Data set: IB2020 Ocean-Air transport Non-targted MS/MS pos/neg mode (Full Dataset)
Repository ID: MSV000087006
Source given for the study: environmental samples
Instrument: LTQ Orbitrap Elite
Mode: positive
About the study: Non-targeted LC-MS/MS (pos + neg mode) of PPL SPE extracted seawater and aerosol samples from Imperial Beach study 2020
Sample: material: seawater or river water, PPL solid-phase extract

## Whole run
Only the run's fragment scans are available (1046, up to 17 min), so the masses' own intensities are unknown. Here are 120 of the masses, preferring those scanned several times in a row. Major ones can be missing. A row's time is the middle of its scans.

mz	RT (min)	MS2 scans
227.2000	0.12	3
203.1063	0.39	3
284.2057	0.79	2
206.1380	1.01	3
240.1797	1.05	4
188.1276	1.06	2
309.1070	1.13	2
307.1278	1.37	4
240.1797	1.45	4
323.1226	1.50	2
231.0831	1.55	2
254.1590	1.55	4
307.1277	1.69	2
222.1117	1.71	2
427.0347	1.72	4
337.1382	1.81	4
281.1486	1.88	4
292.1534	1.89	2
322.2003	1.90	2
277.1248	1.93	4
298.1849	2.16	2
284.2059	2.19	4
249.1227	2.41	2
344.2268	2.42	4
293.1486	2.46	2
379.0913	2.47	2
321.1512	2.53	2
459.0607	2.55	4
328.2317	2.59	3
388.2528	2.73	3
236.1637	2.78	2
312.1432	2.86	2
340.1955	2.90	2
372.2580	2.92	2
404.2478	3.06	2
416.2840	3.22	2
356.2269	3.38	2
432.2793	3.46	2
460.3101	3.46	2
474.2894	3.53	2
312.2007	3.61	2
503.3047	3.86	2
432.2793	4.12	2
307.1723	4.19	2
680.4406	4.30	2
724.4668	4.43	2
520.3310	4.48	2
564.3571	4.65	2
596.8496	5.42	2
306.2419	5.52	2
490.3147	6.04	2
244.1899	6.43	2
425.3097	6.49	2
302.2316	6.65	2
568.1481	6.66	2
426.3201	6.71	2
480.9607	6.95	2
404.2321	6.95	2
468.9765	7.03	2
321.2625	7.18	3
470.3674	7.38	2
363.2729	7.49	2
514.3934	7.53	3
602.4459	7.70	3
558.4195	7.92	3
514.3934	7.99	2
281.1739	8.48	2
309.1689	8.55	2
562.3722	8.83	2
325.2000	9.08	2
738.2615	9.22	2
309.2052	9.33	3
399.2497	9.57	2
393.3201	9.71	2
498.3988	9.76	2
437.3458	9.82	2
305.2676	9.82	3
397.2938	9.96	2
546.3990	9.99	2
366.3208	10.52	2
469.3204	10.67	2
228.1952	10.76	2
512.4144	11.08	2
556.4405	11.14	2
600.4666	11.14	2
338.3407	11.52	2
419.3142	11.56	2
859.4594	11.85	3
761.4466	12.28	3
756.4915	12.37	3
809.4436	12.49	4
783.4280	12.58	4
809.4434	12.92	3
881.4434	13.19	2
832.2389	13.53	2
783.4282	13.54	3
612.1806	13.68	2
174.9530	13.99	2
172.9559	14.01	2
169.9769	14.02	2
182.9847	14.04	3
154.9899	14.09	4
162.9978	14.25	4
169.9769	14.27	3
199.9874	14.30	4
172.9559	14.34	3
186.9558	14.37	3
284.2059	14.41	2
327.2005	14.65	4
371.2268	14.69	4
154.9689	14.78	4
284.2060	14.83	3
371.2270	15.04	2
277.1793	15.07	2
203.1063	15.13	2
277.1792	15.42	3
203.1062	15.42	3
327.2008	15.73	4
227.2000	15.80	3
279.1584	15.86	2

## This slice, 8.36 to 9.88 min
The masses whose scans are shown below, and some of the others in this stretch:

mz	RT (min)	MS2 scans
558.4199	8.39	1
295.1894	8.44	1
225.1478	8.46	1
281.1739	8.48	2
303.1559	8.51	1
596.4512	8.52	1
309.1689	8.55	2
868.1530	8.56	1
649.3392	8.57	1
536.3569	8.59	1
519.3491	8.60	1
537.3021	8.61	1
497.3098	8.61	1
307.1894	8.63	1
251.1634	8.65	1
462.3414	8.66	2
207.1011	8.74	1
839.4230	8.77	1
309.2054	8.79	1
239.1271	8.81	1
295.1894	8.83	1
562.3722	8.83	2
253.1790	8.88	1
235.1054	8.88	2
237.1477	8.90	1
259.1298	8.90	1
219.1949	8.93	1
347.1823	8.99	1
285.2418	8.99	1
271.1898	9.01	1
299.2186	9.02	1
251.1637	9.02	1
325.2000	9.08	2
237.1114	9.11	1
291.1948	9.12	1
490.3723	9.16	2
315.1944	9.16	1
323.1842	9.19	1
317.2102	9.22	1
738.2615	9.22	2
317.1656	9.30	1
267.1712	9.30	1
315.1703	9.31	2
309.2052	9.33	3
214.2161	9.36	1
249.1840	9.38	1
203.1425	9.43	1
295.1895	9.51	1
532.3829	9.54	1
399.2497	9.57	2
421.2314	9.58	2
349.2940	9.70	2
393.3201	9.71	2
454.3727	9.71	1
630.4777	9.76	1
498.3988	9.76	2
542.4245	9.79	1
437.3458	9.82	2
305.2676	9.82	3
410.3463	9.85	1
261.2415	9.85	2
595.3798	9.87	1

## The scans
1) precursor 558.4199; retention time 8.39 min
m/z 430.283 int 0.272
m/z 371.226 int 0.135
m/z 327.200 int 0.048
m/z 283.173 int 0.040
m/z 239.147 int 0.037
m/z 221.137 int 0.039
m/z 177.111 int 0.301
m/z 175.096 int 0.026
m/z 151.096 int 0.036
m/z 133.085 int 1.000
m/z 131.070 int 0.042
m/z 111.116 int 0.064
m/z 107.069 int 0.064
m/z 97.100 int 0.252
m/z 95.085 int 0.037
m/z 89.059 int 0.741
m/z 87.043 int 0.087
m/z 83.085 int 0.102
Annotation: Tentatively CCCCCCCCCOCCOCCOCCOCCOCCOCCOCCOCCOCCO or a related isomer (C27H56O10, [M+NH4]+). Likely class: Organooxygen compounds.
Peak formulas, by exact mass: 83.085 C6H11+; 87.043 C4H7O2+; 89.059 C4H9O2+; 97.100 C7H13+; 107.069 C4H11O3+; 111.116 C8H15+; 131.070 C6H11O3+; 133.085 C6H13O3+; 177.111 C8H17O4+; 283.173 C12H27O7+; 327.200 C14H31O8+; 371.226 C16H35O9+ loss of C11H25NO
Candidates for C27H56O10 [M+NH4]+, with the chance of each: CCCCCCCCCOCCOCCOCCOCCOCCOCCOCCOCCOCCO (0.37); other (0.63)

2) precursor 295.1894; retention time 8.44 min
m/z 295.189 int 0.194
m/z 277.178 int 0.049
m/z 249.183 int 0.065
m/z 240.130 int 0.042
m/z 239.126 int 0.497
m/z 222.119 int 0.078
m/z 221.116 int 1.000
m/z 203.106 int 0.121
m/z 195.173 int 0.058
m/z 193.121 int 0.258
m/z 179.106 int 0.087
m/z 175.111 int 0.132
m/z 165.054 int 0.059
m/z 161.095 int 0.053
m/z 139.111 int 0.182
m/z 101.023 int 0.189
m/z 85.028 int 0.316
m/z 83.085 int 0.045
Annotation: Ion C17H27O4+, likely [M+H]+ of C17H26O4; structure open.
Peak formulas, by exact mass: 83.085 C6H11+; 85.028 C4H5O2+; 101.023 C4H5O3+ loss of C13H22O; 139.111 C9H15O+ loss of C8H12O3; 161.095 C11H13O+ loss of C6H14O3; 165.054 C9H9O3+ loss of C8H18O; 175.111 C12H15O+ loss of C5H12O3; 179.106 C11H15O2+ loss of C6H12O2; 193.121 C12H17O2+ loss of C5H10O2; 195.173 C13H23O+ loss of C4H4O3; 221.116 C13H17O3+ loss of C4H10O; 239.126 C13H19O4+ loss of C4H8; 249.183 C16H25O2+ loss of CH2O2; 277.178 C17H25O3+ loss of H2O; 295.189 C17H27O4+ precursor

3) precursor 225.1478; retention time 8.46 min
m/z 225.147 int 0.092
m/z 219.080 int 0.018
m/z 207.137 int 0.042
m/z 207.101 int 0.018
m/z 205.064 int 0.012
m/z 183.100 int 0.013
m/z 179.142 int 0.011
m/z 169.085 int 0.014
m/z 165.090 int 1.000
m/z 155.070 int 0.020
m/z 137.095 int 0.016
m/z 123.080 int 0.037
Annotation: Composition C13H21O3+; not identified further.
Peak formulas, by exact mass: 165.090 C10H13O2+ loss of C3H8O; 207.137 C13H19O2+ loss of H2O; 225.147 C13H21O3+ precursor

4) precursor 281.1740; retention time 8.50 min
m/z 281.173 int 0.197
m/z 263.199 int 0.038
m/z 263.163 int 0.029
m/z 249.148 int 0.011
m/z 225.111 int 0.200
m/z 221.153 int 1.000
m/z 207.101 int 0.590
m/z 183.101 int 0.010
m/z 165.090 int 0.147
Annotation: Ion C16H25O4+, likely [M+H]+ of C16H24O4; structure open.
Peak formulas, by exact mass: 165.090 C10H13O2+ loss of C6H12O2; 207.101 C12H15O3+ loss of C4H10O; 221.153 C14H21O2+ loss of C2H4O2; 225.111 C12H17O4+ loss of C4H8; 281.173 C16H25O4+ precursor

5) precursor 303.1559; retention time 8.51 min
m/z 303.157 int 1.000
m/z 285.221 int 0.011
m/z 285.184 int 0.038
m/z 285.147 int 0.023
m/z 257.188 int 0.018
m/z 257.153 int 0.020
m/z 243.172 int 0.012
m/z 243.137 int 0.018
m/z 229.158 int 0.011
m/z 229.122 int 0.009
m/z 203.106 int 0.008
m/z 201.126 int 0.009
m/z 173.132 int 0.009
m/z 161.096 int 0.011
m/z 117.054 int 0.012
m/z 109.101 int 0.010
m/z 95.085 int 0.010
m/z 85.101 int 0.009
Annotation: Elutes with scan 4, and the two masses fit one molecule, C16H24O4, as [M+H]+ there and [M+Na]+ here. Going by this scan only: Low-mass fragments fit 173.132 C13H17+, 117.054 C5H9O3+, 109.101 C8H13+, 95.085 C7H11+, 85.101 C6H13+.

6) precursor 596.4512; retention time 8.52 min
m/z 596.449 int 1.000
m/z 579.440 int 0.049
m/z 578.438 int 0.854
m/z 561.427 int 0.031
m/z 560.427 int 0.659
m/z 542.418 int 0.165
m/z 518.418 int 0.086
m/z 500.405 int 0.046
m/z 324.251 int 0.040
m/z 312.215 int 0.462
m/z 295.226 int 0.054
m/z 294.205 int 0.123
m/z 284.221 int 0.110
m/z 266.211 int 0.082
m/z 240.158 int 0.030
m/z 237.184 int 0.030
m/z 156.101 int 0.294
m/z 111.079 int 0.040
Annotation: Composition C34H62NO7+; not identified further.
Peak formulas, by exact mass: 111.079 C7H11O+; 156.101 C8H14NO2+; 266.211 C16H28NO2+; 284.221 C16H30NO3+; 294.205 C17H28NO3+; 312.215 C17H30NO4+; 324.251 C19H34NO3+; 518.418 C32H56NO4+ loss of C2H6O3; 542.418 C34H56NO4+ loss of 3 H2O; 560.427 C34H58NO5+ loss of 2 H2O; 578.438 C34H60NO6+ loss of H2O; 596.449 C34H62NO7+ precursor

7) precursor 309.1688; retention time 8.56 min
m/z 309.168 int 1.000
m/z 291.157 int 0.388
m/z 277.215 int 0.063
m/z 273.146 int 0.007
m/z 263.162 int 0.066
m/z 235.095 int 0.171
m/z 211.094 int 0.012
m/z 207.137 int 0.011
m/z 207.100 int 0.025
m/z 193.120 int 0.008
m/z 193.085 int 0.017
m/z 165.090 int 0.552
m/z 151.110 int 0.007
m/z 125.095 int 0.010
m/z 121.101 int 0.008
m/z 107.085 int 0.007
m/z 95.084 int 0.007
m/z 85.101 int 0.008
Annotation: Ion C17H25O5+, likely [M+H]+ of C17H24O5; structure open.
Peak formulas, by exact mass: 165.090 C10H13O2+ loss of C7H12O3; 207.100 C12H15O3+ loss of C5H10O2; 235.095 C13H15O4+ loss of C4H10O; 263.162 C16H23O3+ loss of CH2O2; 291.157 C17H23O4+ loss of H2O; 309.168 C17H25O5+ precursor

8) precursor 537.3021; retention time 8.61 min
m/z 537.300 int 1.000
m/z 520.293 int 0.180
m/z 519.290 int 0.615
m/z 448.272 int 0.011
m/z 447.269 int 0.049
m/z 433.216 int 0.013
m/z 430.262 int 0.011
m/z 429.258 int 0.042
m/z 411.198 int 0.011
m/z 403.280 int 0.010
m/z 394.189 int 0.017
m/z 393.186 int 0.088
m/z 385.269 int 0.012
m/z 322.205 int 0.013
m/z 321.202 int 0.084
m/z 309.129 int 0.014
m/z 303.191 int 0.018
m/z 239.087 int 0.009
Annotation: Ion C27H46NaO9+, likely [M+Na]+ of C27H46O9; structure open.
Peak formulas, by exact mass: 321.202 C17H30NaO4+; 393.186 C19H30NaO7+ loss of C8H16O2; 429.258 C24H38NaO5+ loss of C3H8O4; 447.269 C24H40NaO6+ loss of C3H6O3; 519.290 C27H44NaO8+ loss of H2O; 537.300 C27H46NaO9+ precursor

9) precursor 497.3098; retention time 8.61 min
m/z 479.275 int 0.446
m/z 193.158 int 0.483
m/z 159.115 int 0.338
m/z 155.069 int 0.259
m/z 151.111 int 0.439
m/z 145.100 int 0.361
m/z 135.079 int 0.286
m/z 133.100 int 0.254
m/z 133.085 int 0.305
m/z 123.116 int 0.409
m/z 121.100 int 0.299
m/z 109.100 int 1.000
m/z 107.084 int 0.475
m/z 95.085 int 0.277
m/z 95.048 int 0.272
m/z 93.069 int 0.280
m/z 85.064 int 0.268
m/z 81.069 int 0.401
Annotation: Composition C27H45O8+; not identified further.
Peak formulas, by exact mass: 81.069 C6H9+; 85.064 C5H9O+; 93.069 C7H9+; 95.048 C6H7O+; 95.085 C7H11+; 107.084 C8H11+; 109.100 C8H13+; 121.100 C9H13+; 123.116 C9H15+; 133.100 C10H13+; 135.079 C9H11O+; 145.100 C11H13+; 151.111 C10H15O+; 155.069 C8H11O3+; 159.115 C12H15+; 193.158 C13H21O+

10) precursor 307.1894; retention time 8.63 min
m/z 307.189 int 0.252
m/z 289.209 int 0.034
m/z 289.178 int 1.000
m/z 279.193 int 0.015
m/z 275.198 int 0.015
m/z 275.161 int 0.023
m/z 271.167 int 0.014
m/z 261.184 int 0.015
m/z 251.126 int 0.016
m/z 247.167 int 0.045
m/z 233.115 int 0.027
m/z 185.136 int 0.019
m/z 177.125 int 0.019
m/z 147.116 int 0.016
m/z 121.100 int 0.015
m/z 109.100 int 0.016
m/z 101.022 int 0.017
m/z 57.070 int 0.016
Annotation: Ion C18H27O4+, likely [M+H]+ of C18H26O4; structure open.
Peak formulas, by exact mass: 247.167 C16H23O2+ loss of C2H4O2; 289.178 C18H25O3+ loss of H2O; 307.189 C18H27O4+ precursor

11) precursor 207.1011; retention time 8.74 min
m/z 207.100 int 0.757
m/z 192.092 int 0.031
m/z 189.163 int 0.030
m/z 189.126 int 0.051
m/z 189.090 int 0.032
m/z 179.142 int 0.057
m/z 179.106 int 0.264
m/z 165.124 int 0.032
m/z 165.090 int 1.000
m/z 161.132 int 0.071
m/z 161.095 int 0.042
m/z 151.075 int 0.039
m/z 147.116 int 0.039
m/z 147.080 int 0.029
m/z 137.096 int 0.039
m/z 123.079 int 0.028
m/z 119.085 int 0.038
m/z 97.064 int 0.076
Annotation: Composition C12H15O3+; not identified further.
Peak formulas, by exact mass: 97.064 C6H9O+ loss of C6H6O2; 161.095 C11H13O+ loss of CH2O2; 165.090 C10H13O2+ loss of C2H2O; 179.106 C11H15O2+ loss of CO; 207.100 C12H15O3+ precursor

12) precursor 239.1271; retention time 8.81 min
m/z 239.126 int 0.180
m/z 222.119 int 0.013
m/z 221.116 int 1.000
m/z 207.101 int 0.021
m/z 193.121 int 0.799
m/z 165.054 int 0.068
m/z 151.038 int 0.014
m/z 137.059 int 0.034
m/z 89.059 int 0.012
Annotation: Composition C13H19O4+; not identified further.
Peak formulas, by exact mass: 165.054 C9H9O3+ loss of C4H10O; 193.121 C12H17O2+ loss of CH2O2; 221.116 C13H17O3+ loss of H2O; 239.126 C13H19O4+ precursor

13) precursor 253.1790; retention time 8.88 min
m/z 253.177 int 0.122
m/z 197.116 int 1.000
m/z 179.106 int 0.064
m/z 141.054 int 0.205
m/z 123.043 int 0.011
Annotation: Ion C15H25O3+, likely [M+H]+ of C15H24O3; structure open.
Peak formulas, by exact mass: 141.054 C7H9O3+ loss of C8H16; 179.106 C11H15O2+ loss of C4H10O; 197.116 C11H17O3+ loss of C4H8; 253.177 C15H25O3+ precursor

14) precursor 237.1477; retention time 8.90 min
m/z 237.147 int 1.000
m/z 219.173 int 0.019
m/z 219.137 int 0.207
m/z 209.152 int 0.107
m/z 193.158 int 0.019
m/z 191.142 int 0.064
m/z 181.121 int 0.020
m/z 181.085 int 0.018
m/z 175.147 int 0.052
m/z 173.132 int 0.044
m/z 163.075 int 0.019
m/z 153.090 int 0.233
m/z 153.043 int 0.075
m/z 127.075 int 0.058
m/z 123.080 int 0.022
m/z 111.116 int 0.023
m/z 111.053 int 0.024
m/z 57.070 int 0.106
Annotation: Composition C14H21O3+; not identified further.
Peak formulas, by exact mass: 57.070 C4H9+ loss of C10H12O3; 111.116 C8H15+ loss of C6H6O3; 123.080 C8H11O+ loss of C6H10O2; 127.075 C7H11O2+ loss of C7H10O; 153.090 C9H13O2+ loss of C5H8O; 163.075 C10H11O2+ loss of C4H10O; 173.132 C13H17+ loss of CH2O2 + H2O; 175.147 C13H19+ loss of CH2O3; 181.085 C10H13O3+ loss of C4H8; 181.121 C11H17O2+ loss of C3H4O; 191.142 C13H19O+ loss of CH2O2; 193.158 C13H21O+ loss of CO2; 209.152 C13H21O2+ loss of CO; 219.137 C14H19O2+ loss of H2O; 237.147 C14H21O3+ precursor

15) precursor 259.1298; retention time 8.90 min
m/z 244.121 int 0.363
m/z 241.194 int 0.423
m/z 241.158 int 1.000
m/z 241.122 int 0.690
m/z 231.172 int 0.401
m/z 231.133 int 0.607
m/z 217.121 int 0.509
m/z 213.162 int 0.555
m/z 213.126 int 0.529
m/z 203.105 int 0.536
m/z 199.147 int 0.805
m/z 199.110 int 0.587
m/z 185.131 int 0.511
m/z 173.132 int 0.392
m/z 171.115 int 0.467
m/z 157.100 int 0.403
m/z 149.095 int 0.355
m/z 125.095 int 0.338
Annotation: Composition C14H20NaO3+; not identified further. Another ion of the same compound would help confirm this.
Peak formulas, by exact mass: 125.095 C8H13O+ loss of C6H7NaO2; 149.095 C10H13O+ loss of C4H7NaO2; 157.100 C12H13+; 171.115 C13H15+; 173.132 C13H17+ loss of CH3NaO3; 185.131 C14H17+; 199.110 C14H15O+; 203.105 C13H15O2+; 217.121 C14H17O2+; 231.133 C13H20NaO2+ loss of CO

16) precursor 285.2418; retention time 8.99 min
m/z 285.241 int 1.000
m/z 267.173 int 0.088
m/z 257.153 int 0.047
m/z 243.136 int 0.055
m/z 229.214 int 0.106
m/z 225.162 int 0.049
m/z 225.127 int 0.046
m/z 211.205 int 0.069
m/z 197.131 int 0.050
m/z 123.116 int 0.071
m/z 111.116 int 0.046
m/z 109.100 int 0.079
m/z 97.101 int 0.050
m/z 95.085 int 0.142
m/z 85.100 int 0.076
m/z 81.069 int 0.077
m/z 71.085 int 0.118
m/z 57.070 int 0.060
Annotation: Composition C17H33O3+; not identified further.
Peak formulas, by exact mass: 57.070 C4H9+; 71.085 C5H11+; 81.069 C6H9+; 85.100 C6H13+; 95.085 C7H11+ loss of C10H22O3; 97.101 C7H13+ loss of C10H20O3; 109.100 C8H13+ loss of C9H20O3; 111.116 C8H15+ loss of C9H18O3; 123.116 C9H15+ loss of C8H18O3; 211.205 C14H27O+ loss of C3H6O2; 229.214 C14H29O2+ loss of C3H4O; 285.241 C17H33O3+ precursor

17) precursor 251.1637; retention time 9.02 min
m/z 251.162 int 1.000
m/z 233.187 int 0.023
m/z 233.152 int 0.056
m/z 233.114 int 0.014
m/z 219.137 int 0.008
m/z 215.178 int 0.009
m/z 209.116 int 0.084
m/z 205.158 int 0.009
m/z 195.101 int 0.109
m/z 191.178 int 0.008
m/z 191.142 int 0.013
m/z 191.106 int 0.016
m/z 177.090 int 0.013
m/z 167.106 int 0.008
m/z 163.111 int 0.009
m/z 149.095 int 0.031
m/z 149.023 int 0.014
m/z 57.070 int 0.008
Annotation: Composition C15H23O3+; not identified further.
Peak formulas, by exact mass: 57.070 C4H9+ loss of C11H14O3; 149.095 C10H13O+ loss of C5H10O2; 163.111 C11H15O+ loss of C4H8O2; 167.106 C10H15O2+ loss of C5H8O; 177.090 C11H13O2+ loss of C4H10O; 191.106 C12H15O2+ loss of C3H8O; 191.142 C13H19O+ loss of C2H4O2; 195.101 C11H15O3+ loss of C4H8; 205.158 C14H21O+ loss of CH2O2; 209.116 C12H17O3+ loss of C3H6; 219.137 C14H19O2+ loss of CH4O; 233.152 C15H21O2+ loss of H2O; 251.162 C15H23O3+ precursor

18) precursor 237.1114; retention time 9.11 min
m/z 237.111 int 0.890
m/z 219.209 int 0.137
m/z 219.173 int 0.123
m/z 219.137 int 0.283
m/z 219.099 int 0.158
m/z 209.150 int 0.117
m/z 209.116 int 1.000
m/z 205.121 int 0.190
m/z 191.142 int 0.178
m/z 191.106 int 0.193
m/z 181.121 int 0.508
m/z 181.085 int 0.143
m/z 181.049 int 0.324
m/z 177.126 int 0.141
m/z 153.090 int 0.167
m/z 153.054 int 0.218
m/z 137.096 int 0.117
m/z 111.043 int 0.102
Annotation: Composition C13H17O4+; not identified further. A better scan would help confirm this.
Peak formulas, by exact mass: 111.043 C6H7O2+ loss of C7H10O2; 137.096 C9H13O+ loss of C4H4O3; 153.054 C8H9O3+ loss of C5H8O; 153.090 C9H13O2+ loss of C4H4O2; 181.049 C9H9O4+ loss of C4H8; 181.085 C10H13O3+ loss of C3H4O; 181.121 C11H17O2+ loss of C2O2; 191.106 C12H15O2+ loss of CH2O2; 209.116 C12H17O3+ loss of CO; 219.099 C13H15O3+ loss of H2O; 237.111 C13H17O4+ precursor
Candidates for C13H16O4 [M+H]+, with the chance of each: CC1(C)CC(=O)C2=C(C1)OC1OC(=O)CC21C (0.10); CC1(C)CC(=O)C2=C(C1)OC1(CCC(=O)O1)C2 (0.06); other (0.84)

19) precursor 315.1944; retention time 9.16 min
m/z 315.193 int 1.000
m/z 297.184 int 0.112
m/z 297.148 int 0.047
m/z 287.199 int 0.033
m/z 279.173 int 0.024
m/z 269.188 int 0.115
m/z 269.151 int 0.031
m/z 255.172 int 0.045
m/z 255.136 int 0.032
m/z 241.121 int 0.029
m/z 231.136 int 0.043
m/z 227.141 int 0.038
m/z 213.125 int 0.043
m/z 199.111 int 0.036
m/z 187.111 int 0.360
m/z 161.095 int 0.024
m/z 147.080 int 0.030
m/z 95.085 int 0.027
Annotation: Composition C20H27O3+; not identified further. Likely class: Prenol lipids.
Peak formulas, by exact mass: 95.085 C7H11+; 147.080 C10H11O+ loss of C10H16O2; 161.095 C11H13O+ loss of C9H14O2; 187.111 C13H15O+ loss of C7H12O2; 199.111 C14H15O+ loss of C6H12O2; 213.125 C15H17O+ loss of C5H10O2; 227.141 C16H19O+ loss of C4H8O2; 231.136 C15H19O2+ loss of C5H8O; 241.121 C16H17O2+ loss of C4H10O; 255.136 C17H19O2+ loss of C3H8O; 255.172 C18H23O+ loss of C2H4O2; 269.151 C18H21O2+ loss of C2H6O; 269.188 C19H25O+ loss of CH2O2; 279.173 C20H23O+ loss of 2 H2O; 287.199 C19H27O2+ loss of CO; 297.184 C20H25O2+ loss of H2O; 315.193 C20H27O3+ precursor

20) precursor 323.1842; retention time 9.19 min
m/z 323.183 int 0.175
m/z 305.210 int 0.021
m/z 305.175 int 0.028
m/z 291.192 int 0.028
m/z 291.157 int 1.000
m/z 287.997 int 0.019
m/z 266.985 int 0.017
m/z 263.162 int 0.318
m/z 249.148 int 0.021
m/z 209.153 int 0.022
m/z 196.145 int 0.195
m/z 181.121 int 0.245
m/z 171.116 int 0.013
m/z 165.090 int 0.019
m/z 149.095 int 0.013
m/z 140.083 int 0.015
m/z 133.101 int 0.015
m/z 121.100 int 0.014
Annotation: Ion C18H27O5+, likely [M+H]+ of C18H26O5; structure open.
Peak formulas, by exact mass: 181.121 C11H17O2+ loss of C7H10O3; 263.162 C16H23O3+ loss of C2H4O2; 291.157 C17H23O4+ loss of CH4O; 323.183 C18H27O5+ precursor

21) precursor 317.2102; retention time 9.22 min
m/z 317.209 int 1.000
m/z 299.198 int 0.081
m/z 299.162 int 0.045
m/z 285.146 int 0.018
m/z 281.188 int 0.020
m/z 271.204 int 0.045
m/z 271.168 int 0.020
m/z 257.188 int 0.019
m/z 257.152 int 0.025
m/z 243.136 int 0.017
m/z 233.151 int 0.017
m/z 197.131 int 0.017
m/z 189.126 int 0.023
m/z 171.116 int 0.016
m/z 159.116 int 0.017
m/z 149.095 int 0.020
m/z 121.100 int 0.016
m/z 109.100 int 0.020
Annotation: Composition C20H29O3+; not identified further.
Peak formulas, by exact mass: 109.100 C8H13+; 121.100 C9H13+ loss of C11H16O3; 149.095 C10H13O+ loss of C10H16O2; 159.116 C12H15+ loss of C8H14O3; 171.116 C13H15+ loss of C7H14O3; 189.126 C13H17O+ loss of C7H12O2; 197.131 C15H17+ loss of C5H12O3; 243.136 C16H19O2+ loss of C4H10O; 257.152 C17H21O2+ loss of C3H8O; 257.188 C18H25O+ loss of C2H4O2; 271.168 C18H23O2+ loss of C2H6O; 271.204 C19H27O+ loss of CH2O2; 281.188 C20H25O+ loss of 2 H2O; 299.198 C20H27O2+ loss of H2O; 317.209 C20H29O3+ precursor

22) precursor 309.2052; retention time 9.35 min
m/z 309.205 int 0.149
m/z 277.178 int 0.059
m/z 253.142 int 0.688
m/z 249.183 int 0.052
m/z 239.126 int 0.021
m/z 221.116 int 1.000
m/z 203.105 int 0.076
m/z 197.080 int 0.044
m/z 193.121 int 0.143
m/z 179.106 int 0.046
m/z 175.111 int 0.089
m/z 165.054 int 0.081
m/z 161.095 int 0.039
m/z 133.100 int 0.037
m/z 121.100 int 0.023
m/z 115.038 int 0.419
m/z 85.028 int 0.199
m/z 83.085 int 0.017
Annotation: Composition C18H29O4+; not identified further.
Peak formulas, by exact mass: 85.028 C4H5O2+; 115.038 C5H7O3+ loss of C13H22O; 165.054 C9H9O3+ loss of C9H20O; 175.111 C12H15O+ loss of C6H14O3; 179.106 C11H15O2+ loss of C7H14O2; 193.121 C12H17O2+ loss of C6H12O2; 197.080 C10H13O4+ loss of C8H16; 221.116 C13H17O3+ loss of C5H12O; 249.183 C16H25O2+ loss of C2H4O2; 253.142 C14H21O4+ loss of C4H8; 277.178 C17H25O3+ loss of CH4O; 309.205 C18H29O4+ precursor

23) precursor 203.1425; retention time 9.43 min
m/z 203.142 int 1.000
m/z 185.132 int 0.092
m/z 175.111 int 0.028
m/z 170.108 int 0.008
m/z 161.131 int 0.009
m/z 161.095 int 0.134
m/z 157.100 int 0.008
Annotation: Composition C14H19O+; not identified further.
Peak formulas, by exact mass: 157.100 C12H13+ loss of C2H6O; 161.095 C11H13O+ loss of C3H6; 161.131 C12H17+ loss of C2H2O; 175.111 C12H15O+ loss of C2H4; 185.132 C14H17+ loss of H2O; 203.142 C14H19O+ precursor

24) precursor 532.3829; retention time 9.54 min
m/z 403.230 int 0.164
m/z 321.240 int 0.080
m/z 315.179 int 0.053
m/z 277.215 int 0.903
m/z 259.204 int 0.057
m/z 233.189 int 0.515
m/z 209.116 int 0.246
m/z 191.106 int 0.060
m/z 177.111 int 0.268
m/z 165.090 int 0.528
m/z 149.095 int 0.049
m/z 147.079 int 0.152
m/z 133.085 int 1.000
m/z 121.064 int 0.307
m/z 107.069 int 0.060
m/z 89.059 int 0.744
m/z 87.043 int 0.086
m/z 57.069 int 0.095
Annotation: Composition C28H54NO8+; not identified further. Likely class: Benzene and substituted derivatives.
Peak formulas, by exact mass: 57.069 C4H9+; 87.043 C4H7O2+; 107.069 C4H11O3+; 121.064 C8H9O+; 147.079 C10H11O+; 149.095 C10H13O+; 165.090 C10H13O2+; 191.106 C12H15O2+; 209.116 C12H17O3+; 233.189 C16H25O+; 259.204 C18H27O+; 277.215 C18H29O2+; 315.179 C16H27O6+; 403.230 C20H35O8+ loss of C8H19N

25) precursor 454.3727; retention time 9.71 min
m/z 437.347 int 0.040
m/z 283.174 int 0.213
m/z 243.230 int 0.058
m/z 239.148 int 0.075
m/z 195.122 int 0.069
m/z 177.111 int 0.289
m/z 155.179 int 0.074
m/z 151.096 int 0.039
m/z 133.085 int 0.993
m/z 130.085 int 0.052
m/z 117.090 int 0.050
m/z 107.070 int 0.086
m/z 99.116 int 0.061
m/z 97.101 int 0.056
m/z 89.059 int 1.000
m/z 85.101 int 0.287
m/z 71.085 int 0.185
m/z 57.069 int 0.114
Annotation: Tentatively CCCCCCCCCCCOCCOCCOCCOCCOCCOCCO or a related isomer (C23H48O7, [M+NH4]+). Likely class: Organooxygen compounds.
Peak formulas, by exact mass: 57.069 C4H9+; 71.085 C5H11+; 85.101 C6H13+; 89.059 C4H9O2+; 97.101 C7H13+; 99.116 C7H15+; 107.070 C4H11O3+; 117.090 C6H13O2+; 133.085 C6H13O3+; 155.179 C11H23+; 177.111 C8H17O4+; 195.122 C8H19O5+; 239.148 C10H23O6+; 243.230 C15H31O2+; 283.174 C12H27O7+ loss of C11H25N

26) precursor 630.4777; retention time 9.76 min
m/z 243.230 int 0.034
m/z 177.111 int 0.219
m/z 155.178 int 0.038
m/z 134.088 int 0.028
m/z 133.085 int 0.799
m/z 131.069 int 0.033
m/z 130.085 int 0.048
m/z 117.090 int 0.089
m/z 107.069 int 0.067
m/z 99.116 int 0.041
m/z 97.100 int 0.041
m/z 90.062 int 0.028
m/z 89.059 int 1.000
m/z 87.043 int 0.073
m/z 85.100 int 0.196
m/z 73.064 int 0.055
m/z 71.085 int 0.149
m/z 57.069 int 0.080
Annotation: Tentatively CCCCCCCCCCCOCCOCCOCCOCCOCCOCCOCCOCCOCCOCCO or a related isomer (C31H64O11, [M+NH4]+). Likely class: Organooxygen compounds.
Peak formulas, by exact mass: 57.069 C4H9+; 71.085 C5H11+; 73.064 C4H9O+; 85.100 C6H13+; 87.043 C4H7O2+; 89.059 C4H9O2+; 97.100 C7H13+; 99.116 C7H15+; 107.069 C4H11O3+; 117.090 C6H13O2+; 133.085 C6H13O3+; 177.111 C8H17O4+

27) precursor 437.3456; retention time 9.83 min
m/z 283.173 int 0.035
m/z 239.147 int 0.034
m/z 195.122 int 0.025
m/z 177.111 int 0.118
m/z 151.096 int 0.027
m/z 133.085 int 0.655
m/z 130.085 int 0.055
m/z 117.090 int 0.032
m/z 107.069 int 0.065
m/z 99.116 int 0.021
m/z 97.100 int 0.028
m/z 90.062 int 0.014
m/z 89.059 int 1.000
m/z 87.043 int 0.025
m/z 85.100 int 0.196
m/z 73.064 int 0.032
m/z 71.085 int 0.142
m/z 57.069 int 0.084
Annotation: Tentatively CCCCCCCCCCCOCCOCCOCCOCCOCCOCCO or a related isomer (C23H48O7, [M+H]+). Likely class: Organooxygen compounds.
Peak formulas, by exact mass: 57.069 C4H9+; 71.085 C5H11+; 85.100 C6H13+; 89.059 C4H9O2+; 107.069 C4H11O3+; 133.085 C6H13O3+; 177.111 C8H17O4+

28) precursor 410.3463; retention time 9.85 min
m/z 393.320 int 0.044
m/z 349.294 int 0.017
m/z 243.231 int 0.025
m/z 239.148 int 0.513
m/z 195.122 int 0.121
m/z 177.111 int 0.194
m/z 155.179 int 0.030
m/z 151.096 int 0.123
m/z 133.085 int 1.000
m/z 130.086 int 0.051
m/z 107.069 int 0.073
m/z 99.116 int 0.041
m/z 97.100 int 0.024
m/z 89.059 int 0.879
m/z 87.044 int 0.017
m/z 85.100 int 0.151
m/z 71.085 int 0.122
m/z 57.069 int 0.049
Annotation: Tentatively 2-[2-[2-[2-(2-undecoxyethoxy)ethoxy]ethoxy]ethoxy]ethanol, CCCCCCCCCCCOCCOCCOCCOCCOCCO or a related isomer (C21H44O6, [M+NH4]+). Likely class: Organooxygen compounds.
Peak formulas, by exact mass: 57.069 C4H9+; 71.085 C5H11+; 85.100 C6H13+; 99.116 C7H15+; 107.069 C4H11O3+; 151.096 C6H15O4+; 195.122 C8H19O5+; 239.148 C10H23O6+ loss of C11H25N

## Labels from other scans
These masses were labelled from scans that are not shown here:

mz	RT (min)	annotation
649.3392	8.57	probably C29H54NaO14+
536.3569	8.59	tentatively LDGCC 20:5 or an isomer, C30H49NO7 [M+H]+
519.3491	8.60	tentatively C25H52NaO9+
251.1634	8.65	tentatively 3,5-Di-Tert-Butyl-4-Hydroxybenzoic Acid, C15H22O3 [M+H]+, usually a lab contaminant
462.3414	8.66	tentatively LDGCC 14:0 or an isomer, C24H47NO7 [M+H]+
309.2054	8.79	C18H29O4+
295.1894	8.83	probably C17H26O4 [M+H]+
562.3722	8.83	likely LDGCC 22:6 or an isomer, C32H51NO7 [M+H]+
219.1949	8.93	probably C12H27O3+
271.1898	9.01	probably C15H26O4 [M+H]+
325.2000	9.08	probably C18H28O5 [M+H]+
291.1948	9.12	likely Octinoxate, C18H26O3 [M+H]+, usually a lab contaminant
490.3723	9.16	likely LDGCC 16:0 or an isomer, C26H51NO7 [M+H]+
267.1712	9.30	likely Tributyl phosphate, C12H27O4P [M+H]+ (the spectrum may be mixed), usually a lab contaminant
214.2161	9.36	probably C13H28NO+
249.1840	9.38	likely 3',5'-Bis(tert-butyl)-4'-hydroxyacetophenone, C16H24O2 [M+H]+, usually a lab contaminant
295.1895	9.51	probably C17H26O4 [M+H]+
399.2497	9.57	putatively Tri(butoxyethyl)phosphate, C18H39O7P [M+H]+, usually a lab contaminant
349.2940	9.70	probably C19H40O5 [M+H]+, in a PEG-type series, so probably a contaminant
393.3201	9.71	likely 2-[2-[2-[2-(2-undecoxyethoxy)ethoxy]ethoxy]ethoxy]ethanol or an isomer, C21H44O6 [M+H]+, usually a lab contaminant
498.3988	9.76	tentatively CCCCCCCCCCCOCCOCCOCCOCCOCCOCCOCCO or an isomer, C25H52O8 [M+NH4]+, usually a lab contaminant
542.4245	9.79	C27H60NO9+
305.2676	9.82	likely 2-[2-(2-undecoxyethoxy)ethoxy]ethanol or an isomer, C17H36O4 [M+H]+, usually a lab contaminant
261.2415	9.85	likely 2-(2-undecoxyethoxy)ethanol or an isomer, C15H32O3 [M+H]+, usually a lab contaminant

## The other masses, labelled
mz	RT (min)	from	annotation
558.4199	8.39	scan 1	tentatively CCCCCCCCCOCCOCCOCCOCCOCCOCCOCCOCCOCCO or an isomer, C27H56O10 [M+NH4]+, usually a lab contaminant
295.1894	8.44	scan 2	probably C17H26O4 [M+H]+
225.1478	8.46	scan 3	C13H21O3+
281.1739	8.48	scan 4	probably C16H24O4 [M+H]+
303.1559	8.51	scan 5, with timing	probably [M+Na]+ of the molecule that gives 281.1739 (C16H24O4)
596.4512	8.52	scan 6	C34H62NO7+
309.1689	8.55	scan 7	probably C17H24O5 [M+H]+
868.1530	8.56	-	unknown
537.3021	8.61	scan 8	probably C27H46O9 [M+Na]+
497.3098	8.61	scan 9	C27H45O8+
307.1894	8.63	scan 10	probably C18H26O4 [M+H]+
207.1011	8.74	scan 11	C12H15O3+
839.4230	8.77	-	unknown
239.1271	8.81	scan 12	C13H19O4+
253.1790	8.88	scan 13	probably C15H24O3 [M+H]+
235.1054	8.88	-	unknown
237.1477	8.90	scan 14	C14H21O3+
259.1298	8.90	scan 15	probably C14H20NaO3+
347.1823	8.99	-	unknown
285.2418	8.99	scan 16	C17H33O3+
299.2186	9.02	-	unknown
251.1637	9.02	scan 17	C15H23O3+
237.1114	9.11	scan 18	probably C13H17O4+
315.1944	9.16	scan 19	C20H27O3+
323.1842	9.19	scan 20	probably C18H26O5 [M+H]+
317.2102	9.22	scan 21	C20H29O3+
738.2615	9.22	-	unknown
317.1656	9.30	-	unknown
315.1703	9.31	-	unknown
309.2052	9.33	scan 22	C18H29O4+
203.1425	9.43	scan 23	C14H19O+
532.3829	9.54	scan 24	C28H54NO8+
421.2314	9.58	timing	probably [M+Na]+ of the molecule that gives 399.2497 (putatively Tri(butoxyethyl)phosphate), usually a lab contaminant
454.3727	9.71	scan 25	tentatively CCCCCCCCCCCOCCOCCOCCOCCOCCOCCO or an isomer, C23H48O7 [M+NH4]+, usually a lab contaminant
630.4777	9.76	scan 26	tentatively CCCCCCCCCCCOCCOCCOCCOCCOCCOCCOCCOCCOCCOCCO or an isomer, C31H64O11 [M+NH4]+, usually a lab contaminant
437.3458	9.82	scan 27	tentatively CCCCCCCCCCCOCCOCCOCCOCCOCCOCCO or an isomer, C23H48O7 [M+H]+, usually a lab contaminant
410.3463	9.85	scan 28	tentatively 2-[2-[2-[2-(2-undecoxyethoxy)ethoxy]ethoxy]ethoxy]ethanol or an isomer, C21H44O6 [M+NH4]+, usually a lab contaminant
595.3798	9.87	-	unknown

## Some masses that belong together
- At 8.48 min, 2 masses probably come from one molecule, C16H24O4: 281.1739 [M+H]+ and 303.1559 [M+Na]+.
- At 9.57 min, 2 masses probably come from one molecule, putatively Tri(butoxyethyl)phosphate (C18H39O7P), usually a lab contaminant: 399.2497 [M+H]+ and 421.2314 [M+Na]+.